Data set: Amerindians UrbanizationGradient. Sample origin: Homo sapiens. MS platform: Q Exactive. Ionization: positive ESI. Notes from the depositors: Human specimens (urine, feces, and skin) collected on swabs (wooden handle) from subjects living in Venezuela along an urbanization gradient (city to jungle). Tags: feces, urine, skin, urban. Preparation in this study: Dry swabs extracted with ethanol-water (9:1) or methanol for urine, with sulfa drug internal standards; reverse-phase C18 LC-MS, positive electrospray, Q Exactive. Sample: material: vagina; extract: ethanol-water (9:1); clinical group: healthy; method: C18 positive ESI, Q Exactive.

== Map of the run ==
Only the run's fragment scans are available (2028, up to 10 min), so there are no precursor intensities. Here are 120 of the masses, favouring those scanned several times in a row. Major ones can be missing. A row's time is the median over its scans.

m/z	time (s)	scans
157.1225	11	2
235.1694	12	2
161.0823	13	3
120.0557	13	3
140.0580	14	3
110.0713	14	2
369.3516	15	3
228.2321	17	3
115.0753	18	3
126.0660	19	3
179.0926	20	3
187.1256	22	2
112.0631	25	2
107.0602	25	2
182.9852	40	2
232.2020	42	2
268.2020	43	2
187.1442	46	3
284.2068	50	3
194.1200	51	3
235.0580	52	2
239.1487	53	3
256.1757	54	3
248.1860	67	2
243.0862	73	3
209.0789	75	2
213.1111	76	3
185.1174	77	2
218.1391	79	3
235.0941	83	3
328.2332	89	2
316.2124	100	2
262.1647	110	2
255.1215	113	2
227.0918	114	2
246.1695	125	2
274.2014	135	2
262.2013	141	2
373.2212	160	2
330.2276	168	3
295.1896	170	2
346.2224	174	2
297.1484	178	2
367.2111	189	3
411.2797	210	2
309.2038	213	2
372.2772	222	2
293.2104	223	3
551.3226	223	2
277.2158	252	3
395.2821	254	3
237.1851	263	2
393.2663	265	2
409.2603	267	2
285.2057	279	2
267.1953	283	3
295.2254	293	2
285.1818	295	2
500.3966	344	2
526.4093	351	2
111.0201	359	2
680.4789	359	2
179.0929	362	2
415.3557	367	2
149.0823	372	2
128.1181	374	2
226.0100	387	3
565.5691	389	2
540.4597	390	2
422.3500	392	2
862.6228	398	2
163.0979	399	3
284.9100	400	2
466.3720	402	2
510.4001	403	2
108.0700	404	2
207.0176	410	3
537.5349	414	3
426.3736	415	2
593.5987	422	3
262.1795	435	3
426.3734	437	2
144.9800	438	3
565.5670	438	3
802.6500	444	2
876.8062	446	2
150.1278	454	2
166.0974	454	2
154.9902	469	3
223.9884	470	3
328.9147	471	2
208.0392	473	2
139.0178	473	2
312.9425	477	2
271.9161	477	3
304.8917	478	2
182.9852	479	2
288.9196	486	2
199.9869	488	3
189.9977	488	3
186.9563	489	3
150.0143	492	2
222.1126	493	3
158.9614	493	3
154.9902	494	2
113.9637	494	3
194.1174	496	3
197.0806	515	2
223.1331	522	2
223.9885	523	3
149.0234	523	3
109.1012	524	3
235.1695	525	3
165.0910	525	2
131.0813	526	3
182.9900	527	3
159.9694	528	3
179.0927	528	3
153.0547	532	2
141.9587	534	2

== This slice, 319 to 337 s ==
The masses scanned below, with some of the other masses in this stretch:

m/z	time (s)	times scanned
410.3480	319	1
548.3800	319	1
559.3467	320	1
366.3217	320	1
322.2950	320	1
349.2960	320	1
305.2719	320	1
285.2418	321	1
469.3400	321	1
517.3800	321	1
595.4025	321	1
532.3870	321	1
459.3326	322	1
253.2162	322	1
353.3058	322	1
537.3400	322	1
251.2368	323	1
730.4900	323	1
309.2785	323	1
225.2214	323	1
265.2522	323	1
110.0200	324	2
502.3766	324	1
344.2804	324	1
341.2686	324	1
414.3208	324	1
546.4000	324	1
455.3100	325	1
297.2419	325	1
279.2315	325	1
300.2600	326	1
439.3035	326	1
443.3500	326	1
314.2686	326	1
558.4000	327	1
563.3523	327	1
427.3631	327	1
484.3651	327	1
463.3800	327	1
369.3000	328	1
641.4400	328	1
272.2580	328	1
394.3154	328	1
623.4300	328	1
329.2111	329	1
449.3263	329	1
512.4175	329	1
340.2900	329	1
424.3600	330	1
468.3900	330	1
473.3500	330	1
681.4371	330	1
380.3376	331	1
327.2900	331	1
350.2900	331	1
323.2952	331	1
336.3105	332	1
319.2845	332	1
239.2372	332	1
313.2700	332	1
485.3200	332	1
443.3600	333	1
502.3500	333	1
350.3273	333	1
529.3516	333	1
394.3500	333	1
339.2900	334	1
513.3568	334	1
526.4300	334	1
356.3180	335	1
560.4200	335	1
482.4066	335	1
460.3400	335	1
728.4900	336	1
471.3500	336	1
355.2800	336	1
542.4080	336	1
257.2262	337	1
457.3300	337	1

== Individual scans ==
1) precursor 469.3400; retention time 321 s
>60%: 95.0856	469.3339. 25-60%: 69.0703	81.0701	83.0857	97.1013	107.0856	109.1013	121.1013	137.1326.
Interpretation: Small ions: 137.1326 C10H17+, 109.1013 C8H13+, 107.0856 C8H11+, 97.1013 C7H13+, 95.0856 C7H11+, 83.0857 C6H11+, 81.0701 C6H9+, 69.0703 C5H9+. Formula: undetermined. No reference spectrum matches.

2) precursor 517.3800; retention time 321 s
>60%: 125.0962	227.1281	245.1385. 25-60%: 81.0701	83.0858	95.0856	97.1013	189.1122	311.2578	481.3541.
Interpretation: Small ions: 97.1013 C7H13+, 95.0856 C7H11+, 83.0858 C6H11+, 81.0701 C6H9+. Formula: undetermined. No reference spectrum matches.

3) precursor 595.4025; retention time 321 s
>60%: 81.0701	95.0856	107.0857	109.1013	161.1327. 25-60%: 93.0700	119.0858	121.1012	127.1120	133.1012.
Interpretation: Ion formula probably C37H55O6+.
Annotated peaks: 81.0701 C6H9+; 93.0700 C7H9+; 95.0856 C7H11+; 107.0857 C8H11+; 109.1013 C8H13+; 119.0858 C9H11+; 127.1120 C8H15O+; 161.1327 C12H17+

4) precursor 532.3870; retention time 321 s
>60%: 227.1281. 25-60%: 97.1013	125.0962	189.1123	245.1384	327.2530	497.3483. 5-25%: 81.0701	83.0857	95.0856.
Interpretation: Ion formula probably C28H54NO8+.
Annotated peaks: 81.0701 C6H9+; 83.0857 C6H11+; 95.0856 C7H11+; 97.1013 C7H13+; 189.1123 C9H17O4+; 227.1281 C12H19O4+; 245.1384 C12H21O5+; 327.2530 C19H35O4+; 497.3483 C28H49O7+ loss of H2O + NH3

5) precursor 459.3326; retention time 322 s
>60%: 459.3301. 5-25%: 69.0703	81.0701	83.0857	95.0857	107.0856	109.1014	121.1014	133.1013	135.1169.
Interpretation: Ion formula probably C25H47O7+. This ion alone may not settle the call.
Annotated peaks: 69.0703 C5H9+; 81.0701 C6H9+; 83.0857 C6H11+; 95.0857 C7H11+; 107.0856 C8H11+; 109.1014 C8H13+; 135.1169 C10H15+; 459.3301 precursor

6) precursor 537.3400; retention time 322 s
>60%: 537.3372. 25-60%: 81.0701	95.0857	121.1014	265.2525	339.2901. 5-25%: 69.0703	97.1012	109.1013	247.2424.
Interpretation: Ion formula probably C28H50NaO8+.
Annotated peaks: 69.0703 C5H9+; 81.0701 C6H9+; 95.0857 C7H11+; 97.1012 C7H13+; 109.1013 C8H13+; 247.2424 C18H31+; 265.2525 C18H33O+; 339.2901 C21H39O3+ loss of C7H11NaO5; 537.3372 precursor

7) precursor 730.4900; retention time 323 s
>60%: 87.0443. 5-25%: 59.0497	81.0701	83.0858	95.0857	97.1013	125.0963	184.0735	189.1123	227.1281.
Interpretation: Formula candidates: C42H68NO9+, score 0.60. Top candidate: [M+H]+ of C42H67NO9. If C42H68NO9+: assigned product ions: 227.1281 C12H19O4+, 189.1123 C9H17O4+, 97.1013 C7H13+, 95.0857 C7H11+, 87.0443 C4H7O2+, 83.0858 C6H11+, 81.0701 C6H9+, 59.0497 C3H7O+. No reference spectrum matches.

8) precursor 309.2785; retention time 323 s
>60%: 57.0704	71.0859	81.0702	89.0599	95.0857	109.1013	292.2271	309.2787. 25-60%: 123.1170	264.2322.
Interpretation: Composition C20H37O2+; not identified further.
Annotated peaks: 57.0704 C4H9+; 71.0859 C5H11+; 81.0702 C6H9+; 95.0857 C7H11+; 109.1013 C8H13+; 123.1170 C9H15+ loss of C11H22O2; 309.2787 precursor

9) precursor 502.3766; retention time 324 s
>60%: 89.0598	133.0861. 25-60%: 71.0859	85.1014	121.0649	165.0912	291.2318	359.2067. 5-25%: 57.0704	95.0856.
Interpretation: [M+NH4]+ of C27H48O7; a weak lead is CCCCCCCCCc1ccc(OCCOCCOCCOCCOCCOCCO)cc1 or something close to it.
Annotated peaks: 57.0704 C4H9+; 71.0859 C5H11+; 85.1014 C6H13+; 95.0856 C7H11+; 121.0649 C8H9O+; 165.0912 C10H13O2+; 359.2067 C18H31O7+ loss of C9H21N
Ranked candidates for C27H48O7 [M+NH4]+: CCCCCCCCCc1ccc(OCCOCCOCCOCCOCCOCCO)cc1, p=0.19; CCCCCCC(C)(C)c1ccc(OCCOCCOCCOCCOCCOCCO)cc1, p=0.06; CCCCCCCCCc1ccccc1OCCOCCOCCOCCOCCOCCO, p=0.03; other, p=0.72

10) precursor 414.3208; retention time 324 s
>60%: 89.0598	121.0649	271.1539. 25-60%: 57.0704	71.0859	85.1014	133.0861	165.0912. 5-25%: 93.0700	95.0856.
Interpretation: [M+NH4]+ of C23H40O5; a weak lead is nonoxynol 4, CCCCCCCCCc1ccc(OCCOCCOCCOCCO)cc1 or something close to it.
Annotated peaks: 57.0704 C4H9+; 71.0859 C5H11+; 85.1014 C6H13+; 93.0700 C7H9+; 95.0856 C7H11+; 121.0649 C8H9O+; 165.0912 C10H13O2+; 271.1539 C14H23O5+ loss of C9H21N

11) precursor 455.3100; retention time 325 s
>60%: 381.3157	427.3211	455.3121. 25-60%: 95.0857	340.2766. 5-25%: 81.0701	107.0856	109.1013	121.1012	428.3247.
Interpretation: Small ions: 109.1013 C8H13+, 107.0856 C8H11+, 95.0857 C7H11+, 81.0701 C6H9+. Formula: undetermined. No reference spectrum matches.

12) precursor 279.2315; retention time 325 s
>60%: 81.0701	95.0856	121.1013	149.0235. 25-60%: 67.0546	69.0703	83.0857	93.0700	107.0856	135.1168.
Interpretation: Composition C18H31O2+; not identified further. Class: Fatty Acyls. May be an in-source fragment.
Annotated peaks: 67.0546 C5H7+; 69.0703 C5H9+; 81.0701 C6H9+ loss of C12H22O2; 83.0857 C6H11+ loss of C12H20O2; 93.0700 C7H9+ loss of C11H22O2; 95.0856 C7H11+ loss of C11H20O2; 107.0856 C8H11+ loss of C10H20O2; 135.1168 C10H15+ loss of C8H16O2

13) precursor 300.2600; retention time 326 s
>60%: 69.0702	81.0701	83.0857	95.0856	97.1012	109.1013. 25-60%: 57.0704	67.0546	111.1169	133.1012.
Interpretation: Ion formula probably C18H35O3+. What was isolated is the M+1 isotope of that ion.

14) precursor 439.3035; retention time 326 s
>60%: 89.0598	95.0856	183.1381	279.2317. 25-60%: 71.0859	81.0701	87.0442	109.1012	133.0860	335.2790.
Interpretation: Formula candidates: C25H43O6+, score 0.82. If C25H43O6+: peaks explained: 335.2790 C18H39O5+, 279.2317 C18H31O2+, 183.1381 C11H19O2+, 109.1012 C8H13+, 95.0856 C7H11+, 87.0442 C4H7O2+, 81.0701 C6H9+, 71.0859 C5H11+. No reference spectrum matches.

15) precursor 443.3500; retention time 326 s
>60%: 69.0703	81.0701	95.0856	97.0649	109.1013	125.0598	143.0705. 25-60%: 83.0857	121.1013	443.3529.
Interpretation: Ion formula probably C29H47O3+. A better scan would help confirm this.
Annotated peaks: 69.0703 C5H9+; 81.0701 C6H9+; 83.0857 C6H11+; 95.0856 C7H11+; 97.0649 C6H9O+; 109.1013 C8H13+; 125.0598 C7H9O2+; 143.0705 C7H11O3+; 443.3529 precursor

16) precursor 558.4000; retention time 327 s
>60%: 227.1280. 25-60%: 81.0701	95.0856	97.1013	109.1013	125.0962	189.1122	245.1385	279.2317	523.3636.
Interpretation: Ion formula probably C30H56NO8+.
Annotated peaks: 81.0701 C6H9+; 95.0856 C7H11+; 97.1013 C7H13+; 109.1013 C8H13+; 189.1122 C9H17O4+; 227.1280 C12H19O4+; 245.1385 C12H21O5+; 279.2317 C18H31O2+; 523.3636 C30H51O7+ loss of H2O + NH3

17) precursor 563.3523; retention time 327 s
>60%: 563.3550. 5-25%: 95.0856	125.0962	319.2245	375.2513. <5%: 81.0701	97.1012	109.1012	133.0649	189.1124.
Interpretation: Ion formula probably C30H52NaO8+.
Annotated peaks: 81.0701 C6H9+; 95.0856 C7H11+; 97.1012 C7H13+; 109.1012 C8H13+; 133.0649 C9H9O+; 189.1124 C9H17O4+; 319.2245 C18H32NaO3+; 375.2513 C21H36NaO4+ loss of C9H16O4; 563.3550 precursor

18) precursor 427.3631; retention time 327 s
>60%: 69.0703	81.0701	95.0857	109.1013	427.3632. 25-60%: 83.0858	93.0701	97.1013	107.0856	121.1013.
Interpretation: Formula candidates: C23H47N4O3+, score 0.68. Top candidate: [M+H]+ of C23H46N4O3. If C23H47N4O3+: fragment formulas: 109.1013 C8H13+, 107.0856 C8H11+, 97.1013 C7H13+, 95.0857 C7H11+, 93.0701 C7H9+, 83.0858 C6H11+, 81.0701 C6H9+, 69.0703 C5H9+. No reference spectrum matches.

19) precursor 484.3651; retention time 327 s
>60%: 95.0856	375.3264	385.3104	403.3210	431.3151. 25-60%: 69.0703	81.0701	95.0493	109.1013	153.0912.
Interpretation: Ion formula probably C27H50NO6+. This ion alone may not settle the call.
Annotated peaks: 69.0703 C5H9+; 81.0701 C6H9+; 95.0493 C6H7O+; 95.0856 C7H11+; 109.1013 C8H13+; 153.0912 C9H13O2+; 375.3264 C25H43O2+ loss of C2H7NO4; 385.3104 C26H41O2+; 403.3210 C26H43O3+; 431.3151 C27H43O4+ loss of 2 H2O + NH3

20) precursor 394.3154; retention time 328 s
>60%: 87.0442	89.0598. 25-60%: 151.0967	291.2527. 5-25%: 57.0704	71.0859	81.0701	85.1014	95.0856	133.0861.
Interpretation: Ion formula probably C20H44NO6+.
Annotated peaks: 57.0704 C4H9+; 71.0859 C5H11+; 81.0701 C6H9+; 85.1014 C6H13+; 87.0442 C4H7O2+; 89.0598 C4H9O2+; 95.0856 C7H11+; 151.0967 C6H15O4+; 291.2527 C16H35O4+ loss of C4H9NO2
Ranked candidates for C20H40O6 [M+NH4]+: methyl 3-[2-[2-(2-decoxyethoxy)ethoxy]ethoxy]propanoate, CCCCCCCCCCOCCOCCOCCOCCC(=O)OC, p=0.27; 4-[2-[2-(2-decoxyethoxy)ethoxy]ethoxy]butanoic acid, CCCCCCCCCCOCCOCCOCCOCCCC(=O)O, p=0.03; other, p=0.70

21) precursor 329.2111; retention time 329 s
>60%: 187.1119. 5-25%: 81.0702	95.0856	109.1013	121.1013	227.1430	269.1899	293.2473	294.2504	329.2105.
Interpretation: [M+H]+ of C21H28O3; a weak lead is methyl 7-oxodehydroabietate, COC(=O)C1(C)CCCC2(C)c3ccc(C(C)C)cc3C(=O)CC12 or something close to it.
Annotated peaks: 81.0702 C6H9+; 95.0856 C7H11+; 109.1013 C8H13+; 187.1119 C13H15O+ loss of C8H14O2; 227.1430 C16H19O+ loss of C5H10O2; 269.1899 C19H25O+ loss of C2H4O2; 329.2105 precursor
Ranked candidates for C21H28O3 [M+H]+: methyl 7-oxodehydroabietate, COC(=O)C1(C)CCCC2(C)c3ccc(C(C)C)cc3C(=O)CC12, p=0.36; COC(=O)C1(C)CCCC2(C)c3cc(O)c(C(C)C)cc3C=CC12, p=0.06; C=C(C)c1cc(O)cc2c1CCC1C(C)(C(=O)OC)CCCC21C, p=0.05; other, p=0.53

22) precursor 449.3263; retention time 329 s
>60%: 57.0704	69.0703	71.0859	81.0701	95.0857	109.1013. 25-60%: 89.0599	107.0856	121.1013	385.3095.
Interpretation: Ion formula probably C27H45O5+. A better scan would help confirm this.
Annotated peaks: 57.0704 C4H9+; 69.0703 C5H9+; 71.0859 C5H11+; 81.0701 C6H9+; 95.0857 C7H11+; 107.0856 C8H11+; 109.1013 C8H13+; 385.3095 C26H41O2+ loss of CH2O2 + H2O

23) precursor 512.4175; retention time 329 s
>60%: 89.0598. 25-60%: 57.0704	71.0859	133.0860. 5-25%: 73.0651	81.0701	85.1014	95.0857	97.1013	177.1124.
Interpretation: [M+NH4]+ of C26H54O8; a weak lead is Dodecylheptaglycol, CCCCCCCCCCCCOCCOCCOCCOCCOCCOCCOCCO or something close to it. Class: Organooxygen compounds.
Annotated peaks: 57.0704 C4H9+; 71.0859 C5H11+; 73.0651 C4H9O+; 81.0701 C6H9+; 85.1014 C6H13+; 89.0598 C4H9O2+; 95.0857 C7H11+; 97.1013 C7H13+; 177.1124 C8H17O4+

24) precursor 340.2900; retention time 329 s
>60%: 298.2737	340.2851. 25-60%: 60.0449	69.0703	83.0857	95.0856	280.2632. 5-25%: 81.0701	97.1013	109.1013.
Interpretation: Small ions: 109.1013 C8H13+, 97.1013 C7H13+, 95.0856 C7H11+, 83.0857 C6H11+, 81.0701 C6H9+, 69.0703 C5H9+, 60.0449 C2H6NO+. Formula: undetermined. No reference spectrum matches.

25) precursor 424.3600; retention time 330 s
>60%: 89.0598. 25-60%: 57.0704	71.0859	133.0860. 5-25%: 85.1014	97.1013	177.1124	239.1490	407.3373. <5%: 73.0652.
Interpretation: Small ions: 97.1013 C7H13+, 89.0598 C4H9O2+, 85.1014 C6H13+, 71.0859 C5H11+, 57.0704 C4H9+. Formula: undetermined. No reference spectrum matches.

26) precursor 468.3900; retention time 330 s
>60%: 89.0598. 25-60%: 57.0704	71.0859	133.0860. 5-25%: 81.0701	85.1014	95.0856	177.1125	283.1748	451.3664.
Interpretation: [M+NH4]+ of C24H50O7; a weak lead is Hexaethylene glycol monododecyl ether, CCCCCCCCCCCCOCCOCCOCCOCCOCCOCCO or something close to it. Class: Organooxygen compounds.
Annotated peaks: 57.0704 C4H9+; 71.0859 C5H11+; 81.0701 C6H9+; 85.1014 C6H13+; 95.0856 C7H11+; 283.1748 C12H27O7+ loss of C12H27N

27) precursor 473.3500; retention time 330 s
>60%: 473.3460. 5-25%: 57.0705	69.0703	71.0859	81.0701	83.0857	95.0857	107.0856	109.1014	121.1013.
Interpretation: Small ions: 109.1014 C8H13+, 107.0856 C8H11+, 95.0857 C7H11+, 83.0857 C6H11+, 81.0701 C6H9+, 71.0859 C5H11+, 69.0703 C5H9+, 57.0705 C4H9+. Formula: undetermined. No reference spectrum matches.

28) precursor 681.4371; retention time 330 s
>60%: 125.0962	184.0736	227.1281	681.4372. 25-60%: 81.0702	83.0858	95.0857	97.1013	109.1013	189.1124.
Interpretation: Formula candidates: C41H61O8+, score 0.56. Top candidate: [M+H]+ of C41H60O8. If C41H61O8+: assigned ions: 227.1281 C12H19O4+, 189.1124 C9H17O4+, 109.1013 C8H13+, 97.1013 C7H13+, 95.0857 C7H11+, 83.0858 C6H11+, 81.0702 C6H9+. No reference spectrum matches.

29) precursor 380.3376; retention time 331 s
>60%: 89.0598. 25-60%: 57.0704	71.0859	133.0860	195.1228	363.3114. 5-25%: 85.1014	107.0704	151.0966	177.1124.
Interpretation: [M+NH4]+ of C20H42O5; probably 3,6,9,12-Tetraoxatetracosan-1-ol, CCCCCCCCCCCCOCCOCCOCCOCCO or a near isomer. Class: Organooxygen compounds.
Annotated peaks: 57.0704 C4H9+; 71.0859 C5H11+; 85.1014 C6H13+; 107.0704 C4H11O3+; 151.0966 C6H15O4+; 195.1228 C8H19O5+ loss of C12H27N; 363.3114 C20H43O5+ loss of NH3

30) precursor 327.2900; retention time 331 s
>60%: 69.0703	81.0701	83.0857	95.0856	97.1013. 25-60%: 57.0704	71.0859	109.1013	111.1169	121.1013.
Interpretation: Likely formula C20H38O3 ([M+H]+, ion C20H39O3+).
Annotated peaks: 57.0704 C4H9+; 69.0703 C5H9+; 71.0859 C5H11+; 81.0701 C6H9+; 83.0857 C6H11+; 95.0856 C7H11+; 97.1013 C7H13+; 109.1013 C8H13+; 111.1169 C8H15+
Ranked candidates for C20H38O3 [M+H]+: ethyl 8-(3-octyloxiran-2-yl)octanoate, CCCCCCCCC1OC1CCCCCCCC(=O)OCC, p=0.15; other, p=0.85

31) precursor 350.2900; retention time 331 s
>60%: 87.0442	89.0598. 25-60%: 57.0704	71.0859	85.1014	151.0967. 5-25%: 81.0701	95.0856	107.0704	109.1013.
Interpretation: Likely formula C18H36O5 ([M+NH4]+, ion C18H40NO5+).
Annotated peaks: 57.0704 C4H9+; 71.0859 C5H11+; 81.0701 C6H9+; 85.1014 C6H13+; 87.0442 C4H7O2+; 95.0856 C7H11+; 107.0704 C4H11O3+; 109.1013 C8H13+; 151.0967 C6H15O4+ loss of C12H25NO
Ranked candidates for C18H36O5 [M+NH4]+: 4-[2-(2-decoxyethoxy)ethoxy]butanoic acid, CCCCCCCCCCOCCOCCOCCCC(=O)O, p=0.20; other, p=0.80

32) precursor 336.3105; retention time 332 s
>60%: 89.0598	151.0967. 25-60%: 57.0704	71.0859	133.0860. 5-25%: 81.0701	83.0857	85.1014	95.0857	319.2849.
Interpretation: [M+NH4]+ of C18H38O4; probably Triethylene Glycol Monododecyl Ether, CCCCCCCCCCCCOCCOCCOCCO or a near isomer. Class: Organooxygen compounds.
Annotated peaks: 57.0704 C4H9+; 71.0859 C5H11+; 81.0701 C6H9+; 83.0857 C6H11+; 85.1014 C6H13+; 95.0857 C7H11+; 151.0967 C6H15O4+ loss of C12H27N; 319.2849 C18H39O4+ loss of NH3

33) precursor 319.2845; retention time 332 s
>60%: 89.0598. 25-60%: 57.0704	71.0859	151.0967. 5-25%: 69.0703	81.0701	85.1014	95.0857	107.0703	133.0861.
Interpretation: Comes out with scan 32, and together they fit one molecule, C18H38O4, as [M+NH4]+ there and [M+H]+ here. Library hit: Triethylene Glycol Monododecyl Ether; C18H38O4; [M+H]+; CCCCCCCCCCCCOCCOCCOCCO. Branching and double-bond position are not determined by this spectrum.
Annotated peaks: 57.0704 C4H9+; 71.0859 C5H11+; 85.1014 C6H13+; 107.0703 C4H11O3+; 151.0967 C6H15O4+ loss of C12H24

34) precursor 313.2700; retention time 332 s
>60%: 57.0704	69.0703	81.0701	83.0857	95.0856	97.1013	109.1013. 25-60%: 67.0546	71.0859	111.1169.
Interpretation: Small ions: 111.1169 C8H15+, 109.1013 C8H13+, 97.1013 C7H13+, 95.0856 C7H11+, 83.0857 C6H11+, 81.0701 C6H9+, 71.0859 C5H11+, 69.0703 C5H9+, 67.0546 C5H7+, 57.0704 C4H9+. Formula: undetermined. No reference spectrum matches.

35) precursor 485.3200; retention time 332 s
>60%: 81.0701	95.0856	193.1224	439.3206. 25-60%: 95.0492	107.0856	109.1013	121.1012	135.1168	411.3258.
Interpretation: Small ions: 135.1168 C10H15+, 109.1013 C8H13+, 107.0856 C8H11+, 95.0856 C7H11+, 95.0492 C6H7O+, 81.0701 C6H9+. Formula: undetermined. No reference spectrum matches.

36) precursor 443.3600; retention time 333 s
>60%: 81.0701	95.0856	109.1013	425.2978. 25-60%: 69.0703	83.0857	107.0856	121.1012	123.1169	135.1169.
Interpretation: Small ions: 135.1169 C10H15+, 123.1169 C9H15+, 109.1013 C8H13+, 107.0856 C8H11+, 95.0856 C7H11+, 83.0857 C6H11+, 81.0701 C6H9+, 69.0703 C5H9+. Formula: undetermined. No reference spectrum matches.

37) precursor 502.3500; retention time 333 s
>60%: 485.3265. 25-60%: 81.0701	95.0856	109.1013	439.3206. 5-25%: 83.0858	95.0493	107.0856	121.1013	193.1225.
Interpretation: Ion formula probably C30H48NO5+. This ion alone may not settle the call.
Annotated peaks: 81.0701 C6H9+; 83.0858 C6H11+; 95.0493 C6H7O+; 95.0856 C7H11+; 107.0856 C8H11+; 109.1013 C8H13+; 193.1225 C12H17O2+; 439.3206 C29H43O3+ loss of CH5NO2; 485.3265 C30H45O5+ loss of NH3

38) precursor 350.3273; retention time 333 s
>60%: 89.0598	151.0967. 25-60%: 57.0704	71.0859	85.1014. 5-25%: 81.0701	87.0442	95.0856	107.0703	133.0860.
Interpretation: [M+NH4]+ of C19H40O4; a weak lead is 2-[2-(2-tridecoxyethoxy)ethoxy]ethanol, CCCCCCCCCCCCCOCCOCCOCCO or something close to it. Class: Organooxygen compounds.
Annotated peaks: 57.0704 C4H9+; 71.0859 C5H11+; 81.0701 C6H9+; 85.1014 C6H13+; 87.0442 C4H7O2+; 95.0856 C7H11+; 107.0703 C4H11O3+; 151.0967 C6H15O4+ loss of C13H29N

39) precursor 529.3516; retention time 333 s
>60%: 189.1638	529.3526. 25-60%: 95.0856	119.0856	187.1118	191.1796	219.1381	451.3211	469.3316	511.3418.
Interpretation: Likely formula C30H50O6 ([M+Na]+, ion C30H50NaO6+). A better scan would help confirm this.
Annotated peaks: 95.0856 C7H11+; 119.0856 C9H11+; 187.1118 C13H15O+; 189.1638 C14H21+; 191.1796 C14H23+; 219.1381 C14H19O2+; 451.3211 C30H43O3+; 511.3418 C30H48NaO5+ loss of H2O; 529.3526 precursor

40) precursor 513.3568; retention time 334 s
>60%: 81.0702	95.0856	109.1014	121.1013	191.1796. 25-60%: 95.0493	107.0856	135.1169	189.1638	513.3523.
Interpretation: Ion formula probably C30H50NaO5+. This ion alone may not settle the call.
Annotated peaks: 81.0702 C6H9+; 95.0493 C6H7O+; 95.0856 C7H11+; 107.0856 C8H11+; 109.1014 C8H13+; 135.1169 C10H15+; 189.1638 C14H21+; 191.1796 C14H23+; 513.3523 precursor

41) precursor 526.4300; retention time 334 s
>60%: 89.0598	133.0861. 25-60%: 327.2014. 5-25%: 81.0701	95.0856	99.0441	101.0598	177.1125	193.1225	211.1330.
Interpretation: Likely formula C27H56O8 ([M+NH4]+, ion C27H60NO8+). A better scan would help confirm this.
Annotated peaks: 81.0701 C6H9+; 95.0856 C7H11+; 99.0441 C5H7O2+; 101.0598 C5H9O2+; 193.1225 C12H17O2+; 211.1330 C12H19O3+; 327.2014 C14H31O8+ loss of C13H29N
Ranked candidates for C27H56O8 [M+NH4]+: CCCCCCCCCCCCCOCCOCCOCCOCCOCCOCCOCCO, p=0.15; CCCCCCCCCCCC(C)OCCOCCOCCOCCOCCOCCOCCO (in silico), p=0.08; other, p=0.77

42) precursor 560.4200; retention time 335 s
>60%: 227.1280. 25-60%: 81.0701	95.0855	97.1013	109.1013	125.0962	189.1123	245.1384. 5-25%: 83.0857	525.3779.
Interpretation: Small ions: 109.1013 C8H13+, 97.1013 C7H13+, 95.0855 C7H11+, 83.0857 C6H11+, 81.0701 C6H9+. Formula: undetermined. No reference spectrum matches.

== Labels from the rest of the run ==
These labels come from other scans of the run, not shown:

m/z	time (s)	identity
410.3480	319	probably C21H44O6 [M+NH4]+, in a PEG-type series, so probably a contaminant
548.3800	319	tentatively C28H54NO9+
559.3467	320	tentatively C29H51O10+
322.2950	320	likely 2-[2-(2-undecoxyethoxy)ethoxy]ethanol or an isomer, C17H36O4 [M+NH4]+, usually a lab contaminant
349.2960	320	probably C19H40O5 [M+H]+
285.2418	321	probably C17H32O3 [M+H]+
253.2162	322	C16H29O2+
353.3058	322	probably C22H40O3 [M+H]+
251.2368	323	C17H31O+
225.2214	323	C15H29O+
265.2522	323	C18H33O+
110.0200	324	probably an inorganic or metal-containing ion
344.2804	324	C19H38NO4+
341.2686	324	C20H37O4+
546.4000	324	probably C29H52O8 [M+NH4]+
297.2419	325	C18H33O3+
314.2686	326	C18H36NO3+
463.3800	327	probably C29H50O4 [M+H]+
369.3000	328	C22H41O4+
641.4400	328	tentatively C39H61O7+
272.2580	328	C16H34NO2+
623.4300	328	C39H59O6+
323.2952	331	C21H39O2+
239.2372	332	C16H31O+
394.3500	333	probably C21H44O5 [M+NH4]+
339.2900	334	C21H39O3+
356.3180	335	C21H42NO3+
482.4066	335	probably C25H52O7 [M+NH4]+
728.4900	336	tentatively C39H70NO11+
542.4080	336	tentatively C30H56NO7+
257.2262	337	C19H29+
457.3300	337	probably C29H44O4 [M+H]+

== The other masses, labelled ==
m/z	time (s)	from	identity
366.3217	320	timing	probably [M+NH4]+ of the molecule that gives 349.2960 (C19H40O5)
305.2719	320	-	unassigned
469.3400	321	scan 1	unassigned
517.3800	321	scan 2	unassigned
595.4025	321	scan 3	tentatively C37H55O6+
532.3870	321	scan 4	tentatively C28H54NO8+
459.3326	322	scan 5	tentatively C25H47O7+
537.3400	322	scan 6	tentatively C28H50NaO8+
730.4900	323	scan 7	unassigned
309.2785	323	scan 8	C20H37O2+
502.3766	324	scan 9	tentatively CCCCCCCCCc1ccc(OCCOCCOCCOCCOCCOCCO)cc1 or an isomer, C27H48O7 [M+NH4]+, usually a lab contaminant
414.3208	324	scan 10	tentatively nonoxynol 4 or an isomer, C23H40O5 [M+NH4]+, usually a lab contaminant
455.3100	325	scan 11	unassigned
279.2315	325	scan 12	C18H31O2+
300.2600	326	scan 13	perhaps an isotope peak of C18H35O3+
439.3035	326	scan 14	unassigned
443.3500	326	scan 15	tentatively C29H47O3+
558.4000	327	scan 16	tentatively C30H56NO8+
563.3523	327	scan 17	tentatively C30H52NaO8+
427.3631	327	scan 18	unassigned
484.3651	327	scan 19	tentatively C27H50NO6+
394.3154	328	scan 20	tentatively C20H44NO6+
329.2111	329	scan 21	tentatively methyl 7-oxodehydroabietate or an isomer, C21H28O3 [M+H]+
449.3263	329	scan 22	tentatively C27H45O5+
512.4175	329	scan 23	tentatively Dodecylheptaglycol or an isomer, C26H54O8 [M+NH4]+, usually a lab contaminant
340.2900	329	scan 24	unassigned
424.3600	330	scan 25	unassigned
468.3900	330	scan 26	tentatively Hexaethylene glycol monododecyl ether or an isomer, C24H50O7 [M+NH4]+, usually a lab contaminant
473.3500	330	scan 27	unassigned
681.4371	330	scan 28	unassigned
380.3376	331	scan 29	likely 3,6,9,12-Tetraoxatetracosan-1-ol or an isomer, C20H42O5 [M+NH4]+, usually a lab contaminant
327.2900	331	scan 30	probably C20H38O3 [M+H]+
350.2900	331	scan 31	probably C18H36O5 [M+NH4]+
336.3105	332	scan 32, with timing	probably [M+NH4]+ of the molecule that gives 319.2845 (putatively Triethylene Glycol Monododecyl Ether or an isomer), usually a lab contaminant
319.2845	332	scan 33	putatively Triethylene Glycol Monododecyl Ether or an isomer, C18H38O4 [M+H]+, usually a lab contaminant
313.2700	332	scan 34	unassigned
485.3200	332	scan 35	unassigned
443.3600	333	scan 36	unassigned
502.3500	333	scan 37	tentatively C30H48NO5+
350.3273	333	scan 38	tentatively 2-[2-(2-tridecoxyethoxy)ethoxy]ethanol or an isomer, C19H40O4 [M+NH4]+, usually a lab contaminant
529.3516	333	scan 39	probably C30H50O6 [M+Na]+
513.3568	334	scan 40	tentatively C30H50NaO5+
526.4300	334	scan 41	probably C27H56O8 [M+NH4]+
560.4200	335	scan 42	unassigned
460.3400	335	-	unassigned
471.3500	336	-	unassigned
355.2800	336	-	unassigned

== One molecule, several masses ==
- At 320 s, 2 masses probably come from one molecule, C19H40O5: 349.2960 [M+H]+ and 366.3217 [M+NH4]+.
- At 332 s, 2 masses probably come from one molecule, putatively Triethylene Glycol Monododecyl Ether or an isomer (C18H38O4), usually a lab contaminant: 319.2845 [M+H]+ and 336.3105 [M+NH4]+.